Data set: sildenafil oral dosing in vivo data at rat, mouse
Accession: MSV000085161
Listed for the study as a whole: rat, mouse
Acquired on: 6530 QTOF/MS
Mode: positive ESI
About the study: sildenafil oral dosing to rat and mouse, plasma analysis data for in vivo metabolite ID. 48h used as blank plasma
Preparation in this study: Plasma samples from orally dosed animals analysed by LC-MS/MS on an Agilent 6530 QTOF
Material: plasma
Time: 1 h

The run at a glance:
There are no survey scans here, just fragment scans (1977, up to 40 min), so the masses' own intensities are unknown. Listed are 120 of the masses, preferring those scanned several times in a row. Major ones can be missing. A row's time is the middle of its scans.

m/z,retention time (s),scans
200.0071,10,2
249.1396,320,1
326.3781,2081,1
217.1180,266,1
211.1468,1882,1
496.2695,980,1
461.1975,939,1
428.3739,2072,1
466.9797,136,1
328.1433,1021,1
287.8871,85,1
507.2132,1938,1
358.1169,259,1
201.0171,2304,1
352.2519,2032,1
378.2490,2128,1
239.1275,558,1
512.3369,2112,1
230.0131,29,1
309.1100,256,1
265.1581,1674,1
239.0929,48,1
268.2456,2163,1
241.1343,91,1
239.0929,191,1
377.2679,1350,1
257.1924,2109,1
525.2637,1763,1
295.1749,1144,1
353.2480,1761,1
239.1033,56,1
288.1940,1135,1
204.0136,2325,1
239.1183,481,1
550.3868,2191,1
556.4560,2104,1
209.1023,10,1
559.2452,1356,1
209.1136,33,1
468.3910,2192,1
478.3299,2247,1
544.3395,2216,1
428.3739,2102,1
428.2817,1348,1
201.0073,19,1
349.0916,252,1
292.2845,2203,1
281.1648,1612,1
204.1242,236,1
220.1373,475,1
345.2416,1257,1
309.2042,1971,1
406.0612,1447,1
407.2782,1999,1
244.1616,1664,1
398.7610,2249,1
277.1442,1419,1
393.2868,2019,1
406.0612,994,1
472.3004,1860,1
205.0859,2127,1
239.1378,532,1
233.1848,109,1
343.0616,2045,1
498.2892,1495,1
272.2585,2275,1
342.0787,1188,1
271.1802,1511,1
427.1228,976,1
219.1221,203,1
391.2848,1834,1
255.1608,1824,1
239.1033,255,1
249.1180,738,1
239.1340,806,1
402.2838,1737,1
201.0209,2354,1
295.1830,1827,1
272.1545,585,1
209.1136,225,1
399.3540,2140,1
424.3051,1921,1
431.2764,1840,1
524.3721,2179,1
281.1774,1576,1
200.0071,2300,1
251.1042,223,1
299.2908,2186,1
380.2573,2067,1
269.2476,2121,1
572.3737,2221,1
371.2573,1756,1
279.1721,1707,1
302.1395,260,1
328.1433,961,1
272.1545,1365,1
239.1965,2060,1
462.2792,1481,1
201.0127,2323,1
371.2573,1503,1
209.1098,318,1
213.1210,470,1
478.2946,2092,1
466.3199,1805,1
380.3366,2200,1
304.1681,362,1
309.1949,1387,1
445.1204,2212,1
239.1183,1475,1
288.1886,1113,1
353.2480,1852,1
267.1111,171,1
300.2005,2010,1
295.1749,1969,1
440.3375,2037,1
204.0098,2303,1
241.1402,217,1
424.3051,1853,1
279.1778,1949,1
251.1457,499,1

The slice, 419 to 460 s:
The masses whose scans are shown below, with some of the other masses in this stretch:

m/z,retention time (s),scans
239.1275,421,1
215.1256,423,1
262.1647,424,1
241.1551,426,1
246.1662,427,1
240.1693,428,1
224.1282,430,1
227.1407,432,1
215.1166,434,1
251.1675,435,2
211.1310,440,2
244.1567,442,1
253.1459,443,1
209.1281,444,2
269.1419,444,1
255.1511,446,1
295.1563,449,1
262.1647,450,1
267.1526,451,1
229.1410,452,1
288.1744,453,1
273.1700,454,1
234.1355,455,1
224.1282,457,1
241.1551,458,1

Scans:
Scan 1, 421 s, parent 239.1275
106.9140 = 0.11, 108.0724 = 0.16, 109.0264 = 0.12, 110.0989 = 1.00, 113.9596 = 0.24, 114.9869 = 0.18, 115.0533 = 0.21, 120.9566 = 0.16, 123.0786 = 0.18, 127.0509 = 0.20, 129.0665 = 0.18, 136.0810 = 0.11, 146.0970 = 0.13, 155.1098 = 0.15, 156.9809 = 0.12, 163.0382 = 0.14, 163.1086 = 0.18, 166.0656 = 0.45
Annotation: Low-mass fragments fit 146.0970 C10H12N+.

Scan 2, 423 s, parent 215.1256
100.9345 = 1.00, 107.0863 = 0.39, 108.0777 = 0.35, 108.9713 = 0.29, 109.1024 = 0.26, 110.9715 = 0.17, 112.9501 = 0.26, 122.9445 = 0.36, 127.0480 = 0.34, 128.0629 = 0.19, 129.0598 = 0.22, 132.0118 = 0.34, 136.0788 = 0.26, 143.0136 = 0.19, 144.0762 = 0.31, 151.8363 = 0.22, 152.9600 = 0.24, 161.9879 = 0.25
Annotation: Low-mass fragments fit 144.0762 C5H10N3O2+.

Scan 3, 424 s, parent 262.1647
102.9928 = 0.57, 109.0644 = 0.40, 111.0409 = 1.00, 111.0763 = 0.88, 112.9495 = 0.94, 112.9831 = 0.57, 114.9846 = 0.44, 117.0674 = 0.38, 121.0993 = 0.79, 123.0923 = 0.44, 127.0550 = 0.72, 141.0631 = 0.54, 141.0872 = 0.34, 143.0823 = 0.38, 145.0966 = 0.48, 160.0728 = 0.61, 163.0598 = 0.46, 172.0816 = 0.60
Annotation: Not annotated.

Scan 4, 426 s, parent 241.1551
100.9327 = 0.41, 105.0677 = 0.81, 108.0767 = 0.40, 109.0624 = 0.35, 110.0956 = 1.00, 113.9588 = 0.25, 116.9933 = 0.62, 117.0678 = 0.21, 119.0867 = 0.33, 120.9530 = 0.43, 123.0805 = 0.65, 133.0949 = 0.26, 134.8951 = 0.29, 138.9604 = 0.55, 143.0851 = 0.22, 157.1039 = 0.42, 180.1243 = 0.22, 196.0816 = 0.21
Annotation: Tentative composition C12H21N2O3+. Some main peaks are unassigned, so the spectrum may be mixed.

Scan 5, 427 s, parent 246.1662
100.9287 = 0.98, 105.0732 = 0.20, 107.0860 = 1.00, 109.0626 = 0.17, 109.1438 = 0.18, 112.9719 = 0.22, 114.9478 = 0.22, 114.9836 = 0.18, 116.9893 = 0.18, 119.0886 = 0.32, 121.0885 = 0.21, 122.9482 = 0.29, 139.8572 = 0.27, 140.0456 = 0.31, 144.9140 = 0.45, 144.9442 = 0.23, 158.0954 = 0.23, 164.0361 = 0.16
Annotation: No annotation.

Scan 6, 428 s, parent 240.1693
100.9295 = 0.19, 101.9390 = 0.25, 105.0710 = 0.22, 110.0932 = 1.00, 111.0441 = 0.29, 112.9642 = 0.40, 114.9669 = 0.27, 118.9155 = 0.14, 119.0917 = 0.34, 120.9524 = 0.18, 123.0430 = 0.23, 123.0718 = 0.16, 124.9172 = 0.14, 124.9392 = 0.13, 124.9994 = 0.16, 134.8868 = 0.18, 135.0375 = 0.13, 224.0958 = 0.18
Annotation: Not annotated.

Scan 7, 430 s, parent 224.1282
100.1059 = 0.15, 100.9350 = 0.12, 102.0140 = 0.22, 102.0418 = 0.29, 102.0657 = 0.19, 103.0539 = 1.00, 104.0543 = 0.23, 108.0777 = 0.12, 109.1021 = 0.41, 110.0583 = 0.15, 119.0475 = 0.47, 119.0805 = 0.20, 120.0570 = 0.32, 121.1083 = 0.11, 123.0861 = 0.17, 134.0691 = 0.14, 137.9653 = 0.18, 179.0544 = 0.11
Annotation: Tentative composition C12H18NO3+. Some main peaks are unassigned, so the spectrum may be mixed.

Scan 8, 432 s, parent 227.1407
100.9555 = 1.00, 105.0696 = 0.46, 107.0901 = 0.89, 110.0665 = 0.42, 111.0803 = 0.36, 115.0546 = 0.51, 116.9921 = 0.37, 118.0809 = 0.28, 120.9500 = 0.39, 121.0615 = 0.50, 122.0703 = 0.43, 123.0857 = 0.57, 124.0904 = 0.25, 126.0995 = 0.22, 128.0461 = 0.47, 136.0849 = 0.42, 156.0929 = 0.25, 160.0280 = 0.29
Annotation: Low-mass fragments fit 105.0696 C8H9+.

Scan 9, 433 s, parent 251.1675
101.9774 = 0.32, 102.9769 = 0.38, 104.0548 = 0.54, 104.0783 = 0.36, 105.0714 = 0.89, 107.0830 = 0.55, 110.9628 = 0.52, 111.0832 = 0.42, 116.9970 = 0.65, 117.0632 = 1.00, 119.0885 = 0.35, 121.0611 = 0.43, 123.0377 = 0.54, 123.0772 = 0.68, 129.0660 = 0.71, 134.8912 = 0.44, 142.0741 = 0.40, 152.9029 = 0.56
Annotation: No confident match or formula.

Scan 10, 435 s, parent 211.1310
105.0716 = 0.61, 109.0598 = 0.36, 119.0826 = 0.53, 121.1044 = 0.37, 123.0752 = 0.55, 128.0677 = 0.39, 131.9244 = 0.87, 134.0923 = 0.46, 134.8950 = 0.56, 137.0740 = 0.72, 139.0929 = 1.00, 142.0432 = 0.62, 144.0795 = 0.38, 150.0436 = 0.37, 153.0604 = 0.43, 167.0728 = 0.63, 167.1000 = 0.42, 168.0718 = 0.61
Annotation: Not annotated.

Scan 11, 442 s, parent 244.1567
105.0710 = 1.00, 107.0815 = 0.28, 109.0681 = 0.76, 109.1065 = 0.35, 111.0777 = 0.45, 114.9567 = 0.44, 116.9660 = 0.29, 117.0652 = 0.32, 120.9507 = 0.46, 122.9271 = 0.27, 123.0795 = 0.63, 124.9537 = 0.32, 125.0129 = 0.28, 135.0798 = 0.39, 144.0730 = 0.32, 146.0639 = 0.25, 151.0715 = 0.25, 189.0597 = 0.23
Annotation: Unknown.

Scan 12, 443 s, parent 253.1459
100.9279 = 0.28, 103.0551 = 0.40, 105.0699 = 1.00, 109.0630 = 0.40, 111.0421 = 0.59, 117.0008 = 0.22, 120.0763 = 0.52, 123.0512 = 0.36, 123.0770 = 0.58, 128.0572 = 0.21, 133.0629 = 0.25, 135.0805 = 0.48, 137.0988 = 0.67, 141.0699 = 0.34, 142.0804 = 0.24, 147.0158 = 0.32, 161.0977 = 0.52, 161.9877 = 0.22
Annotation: Low-mass fragments fit 105.0699 C8H9+, 103.0551 C8H7+.

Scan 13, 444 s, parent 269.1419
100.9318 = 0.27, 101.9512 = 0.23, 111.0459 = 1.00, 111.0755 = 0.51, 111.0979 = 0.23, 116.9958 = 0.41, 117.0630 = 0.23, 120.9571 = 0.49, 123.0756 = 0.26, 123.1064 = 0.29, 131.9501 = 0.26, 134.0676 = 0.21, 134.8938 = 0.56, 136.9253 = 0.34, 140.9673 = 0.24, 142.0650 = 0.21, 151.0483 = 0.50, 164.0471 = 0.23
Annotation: No confident match or formula.

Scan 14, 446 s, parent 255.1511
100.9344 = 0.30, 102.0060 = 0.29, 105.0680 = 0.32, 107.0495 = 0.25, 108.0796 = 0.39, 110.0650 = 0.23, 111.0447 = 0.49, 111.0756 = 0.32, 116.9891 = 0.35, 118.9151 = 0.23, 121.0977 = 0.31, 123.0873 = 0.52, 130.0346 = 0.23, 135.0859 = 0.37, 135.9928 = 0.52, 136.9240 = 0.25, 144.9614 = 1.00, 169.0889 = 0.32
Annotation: Low-mass fragments fit 107.0495 C7H7O+.

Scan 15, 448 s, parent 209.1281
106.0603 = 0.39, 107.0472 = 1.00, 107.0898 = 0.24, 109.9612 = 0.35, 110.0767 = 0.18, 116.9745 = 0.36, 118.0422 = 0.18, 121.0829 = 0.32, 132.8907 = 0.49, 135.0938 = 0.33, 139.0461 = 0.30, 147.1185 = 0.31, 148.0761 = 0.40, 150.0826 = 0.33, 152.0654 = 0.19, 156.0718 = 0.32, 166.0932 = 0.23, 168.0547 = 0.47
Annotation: Tentative composition C11H17N2O2+. This scan alone may not settle the call. Some main peaks are unassigned, so the spectrum may be mixed.

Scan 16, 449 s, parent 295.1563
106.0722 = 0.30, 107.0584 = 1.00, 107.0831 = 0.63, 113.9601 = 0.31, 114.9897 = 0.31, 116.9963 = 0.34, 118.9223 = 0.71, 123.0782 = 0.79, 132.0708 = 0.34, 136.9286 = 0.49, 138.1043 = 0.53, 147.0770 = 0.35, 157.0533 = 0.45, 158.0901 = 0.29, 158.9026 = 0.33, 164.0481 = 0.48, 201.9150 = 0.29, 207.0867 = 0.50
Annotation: No annotation.

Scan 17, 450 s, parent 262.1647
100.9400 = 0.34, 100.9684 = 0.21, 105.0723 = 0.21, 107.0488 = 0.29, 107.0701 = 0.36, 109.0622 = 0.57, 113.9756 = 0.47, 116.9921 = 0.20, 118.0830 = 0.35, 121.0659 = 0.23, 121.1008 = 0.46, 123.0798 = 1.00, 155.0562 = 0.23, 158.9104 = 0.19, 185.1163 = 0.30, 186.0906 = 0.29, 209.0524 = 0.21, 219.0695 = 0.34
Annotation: Low-mass fragments fit 107.0701 C4H11O3+.

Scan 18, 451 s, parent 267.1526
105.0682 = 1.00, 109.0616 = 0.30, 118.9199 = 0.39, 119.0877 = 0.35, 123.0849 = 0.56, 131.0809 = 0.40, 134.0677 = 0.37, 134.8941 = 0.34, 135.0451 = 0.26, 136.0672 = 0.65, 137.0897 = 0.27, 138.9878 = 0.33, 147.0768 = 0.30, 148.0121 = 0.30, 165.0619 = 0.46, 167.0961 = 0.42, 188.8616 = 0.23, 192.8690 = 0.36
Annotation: Unknown.

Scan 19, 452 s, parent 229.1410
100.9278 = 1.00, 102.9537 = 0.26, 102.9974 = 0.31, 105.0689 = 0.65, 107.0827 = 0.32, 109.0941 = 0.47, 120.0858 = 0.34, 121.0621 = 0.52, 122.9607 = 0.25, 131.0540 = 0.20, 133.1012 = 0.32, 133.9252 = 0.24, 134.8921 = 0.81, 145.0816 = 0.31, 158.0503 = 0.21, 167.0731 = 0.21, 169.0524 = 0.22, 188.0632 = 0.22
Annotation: Unassigned.

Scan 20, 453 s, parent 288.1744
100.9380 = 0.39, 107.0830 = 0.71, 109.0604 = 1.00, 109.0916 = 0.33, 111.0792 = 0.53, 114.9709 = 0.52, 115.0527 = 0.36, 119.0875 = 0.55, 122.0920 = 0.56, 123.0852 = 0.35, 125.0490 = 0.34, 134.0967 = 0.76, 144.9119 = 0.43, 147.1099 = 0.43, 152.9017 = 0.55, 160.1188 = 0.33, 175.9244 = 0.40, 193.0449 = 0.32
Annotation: Low-mass fragments fit 134.0967 C9H12N+.

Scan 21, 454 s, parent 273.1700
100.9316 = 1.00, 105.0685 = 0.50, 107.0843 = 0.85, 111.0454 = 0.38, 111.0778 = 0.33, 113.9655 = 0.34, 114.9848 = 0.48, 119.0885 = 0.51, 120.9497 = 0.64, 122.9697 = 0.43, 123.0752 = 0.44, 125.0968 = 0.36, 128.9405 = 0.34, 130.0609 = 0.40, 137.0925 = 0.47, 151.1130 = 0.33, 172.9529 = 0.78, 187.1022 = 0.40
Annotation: Low-mass fragments fit 125.0968 C8H13O+.

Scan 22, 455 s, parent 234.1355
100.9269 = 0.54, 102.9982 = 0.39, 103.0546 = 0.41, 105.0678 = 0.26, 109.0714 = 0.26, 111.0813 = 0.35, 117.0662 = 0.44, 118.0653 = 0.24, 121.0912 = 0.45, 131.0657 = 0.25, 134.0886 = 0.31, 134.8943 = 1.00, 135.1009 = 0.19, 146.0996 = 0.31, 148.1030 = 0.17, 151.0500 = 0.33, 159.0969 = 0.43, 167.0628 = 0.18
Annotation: Low-mass fragments fit 111.0813 C7H11O+.

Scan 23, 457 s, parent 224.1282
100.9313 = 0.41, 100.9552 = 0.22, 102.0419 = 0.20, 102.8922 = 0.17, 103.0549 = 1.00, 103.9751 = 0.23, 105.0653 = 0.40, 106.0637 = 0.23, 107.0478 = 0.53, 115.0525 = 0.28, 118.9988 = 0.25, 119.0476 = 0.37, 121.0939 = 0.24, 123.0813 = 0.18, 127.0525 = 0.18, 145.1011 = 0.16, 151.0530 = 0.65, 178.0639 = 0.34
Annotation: Tentative composition C12H18NO3+. Some main peaks are unassigned, so the spectrum may be mixed.

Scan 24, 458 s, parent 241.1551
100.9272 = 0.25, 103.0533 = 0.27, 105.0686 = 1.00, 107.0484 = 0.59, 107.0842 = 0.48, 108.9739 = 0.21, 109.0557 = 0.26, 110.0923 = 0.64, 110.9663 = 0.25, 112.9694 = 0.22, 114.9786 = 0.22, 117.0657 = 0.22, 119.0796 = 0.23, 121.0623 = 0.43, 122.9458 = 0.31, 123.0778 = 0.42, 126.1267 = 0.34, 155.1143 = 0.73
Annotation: Tentative composition C12H21N2O3+. Some main peaks are unassigned, so the spectrum may be mixed.

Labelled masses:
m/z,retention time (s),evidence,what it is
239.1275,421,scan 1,no label
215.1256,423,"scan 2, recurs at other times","no label (perhaps background, or a peak's tail)"
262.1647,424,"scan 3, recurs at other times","no label (perhaps background, or a peak's tail)"
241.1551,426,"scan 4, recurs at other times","tentatively C12H21N2O3+ (the spectrum may be mixed) (perhaps background, or a peak's tail)"
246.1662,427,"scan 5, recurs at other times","no label (perhaps background, or a peak's tail)"
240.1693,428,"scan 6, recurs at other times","no label (perhaps background, or a peak's tail)"
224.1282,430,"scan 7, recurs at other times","tentatively C12H18NO3+ (the spectrum may be mixed) (perhaps background, or a peak's tail)"
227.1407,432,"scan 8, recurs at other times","no label (perhaps background, or a peak's tail)"
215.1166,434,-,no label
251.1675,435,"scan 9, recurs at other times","no label (perhaps background, or a peak's tail)"
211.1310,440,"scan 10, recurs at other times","no label (perhaps background, or a peak's tail)"
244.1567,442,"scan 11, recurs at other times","no label (perhaps background, or a peak's tail)"
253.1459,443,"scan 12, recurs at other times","no label (perhaps background, or a peak's tail)"
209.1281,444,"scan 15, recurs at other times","tentatively C11H17N2O2+ (the spectrum may be mixed) (perhaps background, or a peak's tail)"
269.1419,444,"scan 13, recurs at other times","no label (perhaps background, or a peak's tail)"
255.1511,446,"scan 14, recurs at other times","no label (perhaps background, or a peak's tail)"
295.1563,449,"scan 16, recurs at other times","no label (perhaps background, or a peak's tail)"
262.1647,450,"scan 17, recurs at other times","no label (perhaps background, or a peak's tail)"
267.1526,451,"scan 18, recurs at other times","no label (perhaps background, or a peak's tail)"
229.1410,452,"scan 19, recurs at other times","no label (perhaps background, or a peak's tail)"
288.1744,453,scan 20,no label
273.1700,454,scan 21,no label
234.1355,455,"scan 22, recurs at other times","no label (perhaps background, or a peak's tail)"
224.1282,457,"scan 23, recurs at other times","tentatively C12H18NO3+ (the spectrum may be mixed) (perhaps background, or a peak's tail)"
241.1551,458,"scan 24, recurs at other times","tentatively C12H21N2O3+ (the spectrum may be mixed) (perhaps background, or a peak's tail)"